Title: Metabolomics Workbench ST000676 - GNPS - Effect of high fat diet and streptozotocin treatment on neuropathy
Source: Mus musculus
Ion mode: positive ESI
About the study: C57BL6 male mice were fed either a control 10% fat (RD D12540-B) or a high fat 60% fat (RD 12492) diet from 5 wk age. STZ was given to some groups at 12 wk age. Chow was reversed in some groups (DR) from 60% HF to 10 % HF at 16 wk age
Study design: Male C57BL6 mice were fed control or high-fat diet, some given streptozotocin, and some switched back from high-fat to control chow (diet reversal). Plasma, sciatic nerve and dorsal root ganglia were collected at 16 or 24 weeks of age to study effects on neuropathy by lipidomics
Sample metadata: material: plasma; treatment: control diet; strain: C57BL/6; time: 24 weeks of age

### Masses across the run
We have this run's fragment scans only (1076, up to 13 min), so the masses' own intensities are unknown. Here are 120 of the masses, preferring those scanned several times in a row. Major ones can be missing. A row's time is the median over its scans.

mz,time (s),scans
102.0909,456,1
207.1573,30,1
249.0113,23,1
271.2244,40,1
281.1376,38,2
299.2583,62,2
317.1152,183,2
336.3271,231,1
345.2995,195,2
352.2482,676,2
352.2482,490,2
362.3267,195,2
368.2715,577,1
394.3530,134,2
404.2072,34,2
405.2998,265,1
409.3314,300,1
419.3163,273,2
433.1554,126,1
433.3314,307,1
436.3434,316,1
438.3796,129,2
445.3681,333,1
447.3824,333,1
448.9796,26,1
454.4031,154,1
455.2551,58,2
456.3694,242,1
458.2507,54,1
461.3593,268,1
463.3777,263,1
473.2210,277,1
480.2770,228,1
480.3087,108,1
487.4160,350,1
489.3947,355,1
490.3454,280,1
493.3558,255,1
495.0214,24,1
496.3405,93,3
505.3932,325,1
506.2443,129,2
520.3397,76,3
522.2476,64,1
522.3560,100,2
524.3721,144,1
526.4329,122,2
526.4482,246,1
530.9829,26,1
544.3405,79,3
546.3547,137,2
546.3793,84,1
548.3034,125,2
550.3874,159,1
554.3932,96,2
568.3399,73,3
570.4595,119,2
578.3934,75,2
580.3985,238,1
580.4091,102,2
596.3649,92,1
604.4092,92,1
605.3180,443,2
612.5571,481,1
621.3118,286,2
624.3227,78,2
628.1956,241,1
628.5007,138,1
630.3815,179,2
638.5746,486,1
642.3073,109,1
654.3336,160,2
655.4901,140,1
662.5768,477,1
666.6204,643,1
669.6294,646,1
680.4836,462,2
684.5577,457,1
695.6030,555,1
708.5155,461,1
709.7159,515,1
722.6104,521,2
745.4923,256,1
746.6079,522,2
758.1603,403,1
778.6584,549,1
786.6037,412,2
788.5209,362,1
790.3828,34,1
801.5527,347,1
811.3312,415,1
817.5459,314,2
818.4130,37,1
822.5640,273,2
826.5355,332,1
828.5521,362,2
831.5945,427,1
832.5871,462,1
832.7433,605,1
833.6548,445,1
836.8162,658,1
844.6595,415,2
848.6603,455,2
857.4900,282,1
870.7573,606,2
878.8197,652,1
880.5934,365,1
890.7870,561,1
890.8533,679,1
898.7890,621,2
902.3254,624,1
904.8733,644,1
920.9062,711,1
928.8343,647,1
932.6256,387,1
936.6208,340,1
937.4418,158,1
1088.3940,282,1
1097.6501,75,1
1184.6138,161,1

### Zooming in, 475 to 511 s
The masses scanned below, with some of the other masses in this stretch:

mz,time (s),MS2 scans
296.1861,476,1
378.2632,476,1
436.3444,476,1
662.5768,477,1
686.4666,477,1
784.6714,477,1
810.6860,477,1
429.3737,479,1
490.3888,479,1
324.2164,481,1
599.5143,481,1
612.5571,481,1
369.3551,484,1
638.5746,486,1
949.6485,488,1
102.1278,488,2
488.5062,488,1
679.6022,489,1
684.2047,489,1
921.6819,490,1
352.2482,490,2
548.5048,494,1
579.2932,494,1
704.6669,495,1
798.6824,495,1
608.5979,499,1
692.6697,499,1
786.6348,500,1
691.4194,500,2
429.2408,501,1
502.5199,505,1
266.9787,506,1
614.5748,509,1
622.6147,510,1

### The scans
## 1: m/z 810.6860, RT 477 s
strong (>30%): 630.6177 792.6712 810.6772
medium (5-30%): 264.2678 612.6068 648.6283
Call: A weak lead: HexCer 42:2;O2, C48H91NO8, [M+H]+. Estimated probability 0.55.
Annotated peaks: 810.6772 C48H92NO8+ precursor | 792.6712 C48H90NO7+ (H2O lost) | 648.6283 C42H82NO3+ (C6H10O5 lost) | 630.6177 C42H80NO2+ (C6H12O6 lost) | 612.6068 C42H78NO+ (C6H14O7 lost) | 264.2678 C18H34N+

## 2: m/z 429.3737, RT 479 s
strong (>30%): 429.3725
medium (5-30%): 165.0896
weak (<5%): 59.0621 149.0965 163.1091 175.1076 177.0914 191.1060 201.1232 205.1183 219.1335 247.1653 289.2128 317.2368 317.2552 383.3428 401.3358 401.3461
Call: The ion is C29H49O2+. Estimated probability 0.97. Class: Prenol lipids. A better scan would help confirm this.
Annotated peaks: 429.3725 C29H49O2+ precursor | 191.1060 C12H15O2+ | 177.0914 C11H13O2+ | 165.0896 C10H13O2+ | 149.0965 C10H13O+
Possible structures for C29H48O2 [M+H]+ (probability): 24% Cc1c(C)c2c(c(C)c1O)C=CC(C)(CCCC(C)CCCC(C)CCCC(C)C)O2 | 4% C=C(C)C(CCC(C)CCCC(C)C)CCC1(C)CCc2c(C)c(O)c(C)c(C)c2O1 | 72% something else

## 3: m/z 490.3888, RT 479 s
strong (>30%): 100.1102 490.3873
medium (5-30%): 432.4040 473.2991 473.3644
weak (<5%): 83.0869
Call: The ion is C30H52NO4+. A better scan would help confirm this.

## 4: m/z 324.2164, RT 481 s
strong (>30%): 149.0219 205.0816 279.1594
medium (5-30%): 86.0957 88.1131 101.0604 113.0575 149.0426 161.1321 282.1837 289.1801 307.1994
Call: Tentative composition C18H30NO4+. A better scan would help confirm this. Estimated probability 0.90.
Annotated peaks: 289.1801 C18H25O3+ (H2O + NH3 lost) | 282.1837 C16H26O4+• | 279.1594 C16H23O4+ (C2H7N lost) | 161.1321 C12H17+ (C6H13NO4 lost) | 149.0219 C8H5O3+ | 101.0604 C5H9O2+ | 88.1131 C5H14N+ | 86.0957 C5H12N+

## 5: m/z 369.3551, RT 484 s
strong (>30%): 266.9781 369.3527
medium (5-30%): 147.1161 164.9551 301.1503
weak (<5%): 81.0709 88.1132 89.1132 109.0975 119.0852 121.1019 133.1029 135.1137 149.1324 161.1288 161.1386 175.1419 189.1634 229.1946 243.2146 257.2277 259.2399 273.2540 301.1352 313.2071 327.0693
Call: Tentative composition C27H45+. A better scan would help confirm this.

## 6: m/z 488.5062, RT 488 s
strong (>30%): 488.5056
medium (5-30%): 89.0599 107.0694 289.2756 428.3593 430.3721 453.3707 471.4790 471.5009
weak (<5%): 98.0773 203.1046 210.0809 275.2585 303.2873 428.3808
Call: C30H66NO3+; most likely C30H62O3 as [M+NH4]+. No structure assigned. Estimated probability 0.88.
Annotated peaks: 488.5056 C30H66NO3+ precursor | 471.4790 C30H63O3+ (NH3 lost) | 303.2873 C18H39O3+ (C12H27N lost) | 289.2756 C17H37O3+ (C13H29N lost) | 275.2585 C16H35O3+ | 107.0694 C4H11O3+
Possible structures for C30H62O3 [M+NH4]+ (probability): 22% 1-[2-(2-tridecoxyethoxy)ethoxy]tridecane, CCCCCCCCCCCCCOCCOCCOCCCCCCCCCCCCC | 9% 1-[2-(2-dodecoxyethoxy)ethoxy]tetradecane, CCCCCCCCCCCCCCOCCOCCOCCCCCCCCCCCC | 4% CCCCCCCCCCCCCCCCCCCCCCCCCCOCCOCCO (in silico) | 65% something else

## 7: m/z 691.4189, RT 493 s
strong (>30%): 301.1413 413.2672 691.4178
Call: Tentative composition C40H60NaO8+. A better scan would help confirm this. Estimated probability 0.87.

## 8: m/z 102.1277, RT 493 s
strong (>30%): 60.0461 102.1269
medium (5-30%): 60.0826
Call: Tentative composition C6H16N+. Much of the strong signal is not assigned to this ion.

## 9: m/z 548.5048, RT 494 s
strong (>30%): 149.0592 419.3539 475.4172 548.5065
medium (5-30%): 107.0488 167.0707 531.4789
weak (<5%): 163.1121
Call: [M+NH4]+ of C35H62O3; probably Irganox 1076, CCCCCCCCCCCCCCCCCCOC(=O)CCc1cc(C(C)(C)C)c(O)c(C(C)(C)C)c1 or a near isomer. Estimated probability 0.77.
Annotated peaks: 548.5065 C35H66NO3+ precursor | 531.4789 C35H63O3+ (NH3 lost) | 475.4172 C31H55O3+ (C4H11N lost) | 419.3539 C27H47O3+ (C8H19N lost) | 167.0707 C9H11O3+ | 163.1121 C11H15O+ | 149.0592 C9H9O2+ | 107.0488 C7H7O+

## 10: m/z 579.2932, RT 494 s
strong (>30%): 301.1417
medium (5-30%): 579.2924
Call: Tentative composition C32H44NaO8+. A better scan would help confirm this. Estimated probability 0.85.

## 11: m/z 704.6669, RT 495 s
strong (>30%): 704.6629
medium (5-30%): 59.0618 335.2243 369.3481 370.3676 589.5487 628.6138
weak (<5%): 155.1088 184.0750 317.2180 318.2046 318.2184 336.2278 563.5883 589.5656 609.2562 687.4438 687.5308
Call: Ranked ion formulas (unconfirmed): C44H86N3O3+, score 0.39.

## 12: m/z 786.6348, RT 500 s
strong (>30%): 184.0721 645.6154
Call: Tentative composition C45H89NO7P+. A better scan would help confirm this. Estimated probability 0.77.
Annotated peaks: 645.6154 C43H81O3+ (C2H8NO4P lost) | 184.0721 C5H15NO4P+

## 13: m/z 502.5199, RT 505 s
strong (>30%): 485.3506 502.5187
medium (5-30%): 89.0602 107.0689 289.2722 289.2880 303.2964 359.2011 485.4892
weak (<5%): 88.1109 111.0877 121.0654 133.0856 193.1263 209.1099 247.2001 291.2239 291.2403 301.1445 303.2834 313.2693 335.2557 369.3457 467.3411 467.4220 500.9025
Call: Losses from the precursor: NH3 to 485.4892. Small ions: 121.0654 C8H9O+, 107.0689 C4H11O3+, 89.0602 C4H9O2+, 88.1109 C5H14N+. Often a marker: 89.0602 (polyethylene glycol unit); isomers are possible.

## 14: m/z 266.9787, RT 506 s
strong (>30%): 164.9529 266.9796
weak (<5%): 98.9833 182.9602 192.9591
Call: Likely inorganic or metal-containing ion. Estimated probability 0.80.

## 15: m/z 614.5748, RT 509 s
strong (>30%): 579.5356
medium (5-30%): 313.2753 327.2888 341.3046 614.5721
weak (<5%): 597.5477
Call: Tentative composition C37H76NO5+.
Annotated peaks: 614.5721 C37H76NO5+ precursor | 597.5477 C37H73O5+ (NH3 lost) | 579.5356 C37H71O4+ (H2O + NH3 lost) | 341.3046 C21H41O3+ | 327.2888 C20H39O3+ | 313.2753 C19H37O3+

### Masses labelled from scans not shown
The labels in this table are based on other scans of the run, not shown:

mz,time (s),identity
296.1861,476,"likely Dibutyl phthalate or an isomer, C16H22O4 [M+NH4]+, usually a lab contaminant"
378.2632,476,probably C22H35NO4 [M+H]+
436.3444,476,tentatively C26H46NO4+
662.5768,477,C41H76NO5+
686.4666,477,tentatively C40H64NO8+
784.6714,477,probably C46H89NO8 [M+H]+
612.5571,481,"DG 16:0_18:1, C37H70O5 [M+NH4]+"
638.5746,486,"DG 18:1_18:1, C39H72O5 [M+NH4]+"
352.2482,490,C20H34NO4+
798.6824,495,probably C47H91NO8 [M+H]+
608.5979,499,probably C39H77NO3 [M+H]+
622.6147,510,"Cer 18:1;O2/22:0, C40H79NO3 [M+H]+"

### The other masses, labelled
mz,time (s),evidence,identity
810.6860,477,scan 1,"tentatively HexCer 42:2;O2, C48H91NO8 [M+H]+"
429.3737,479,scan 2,probably C29H49O2+
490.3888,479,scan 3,probably C30H52NO4+
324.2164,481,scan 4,tentatively C18H30NO4+
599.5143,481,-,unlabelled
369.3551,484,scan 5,tentatively C27H45+
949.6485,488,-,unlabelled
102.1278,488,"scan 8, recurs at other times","tentatively C6H16N+ (the spectrum may be mixed) (perhaps background, or a peak's tail)"
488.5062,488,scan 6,probably C30H62O3 [M+NH4]+
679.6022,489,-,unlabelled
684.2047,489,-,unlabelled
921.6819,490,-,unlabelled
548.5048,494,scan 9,"likely Irganox 1076 or an isomer, C35H62O3 [M+NH4]+, usually a lab contaminant"
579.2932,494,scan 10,tentatively C32H44NaO8+
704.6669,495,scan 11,unlabelled
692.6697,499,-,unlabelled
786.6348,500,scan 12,tentatively C45H89NO7P+
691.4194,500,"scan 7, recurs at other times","tentatively C40H60NaO8+ (perhaps background, or a peak's tail)"
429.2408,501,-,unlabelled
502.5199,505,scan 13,unlabelled
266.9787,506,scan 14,probably an inorganic or metal-containing ion
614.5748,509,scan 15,tentatively C37H76NO5+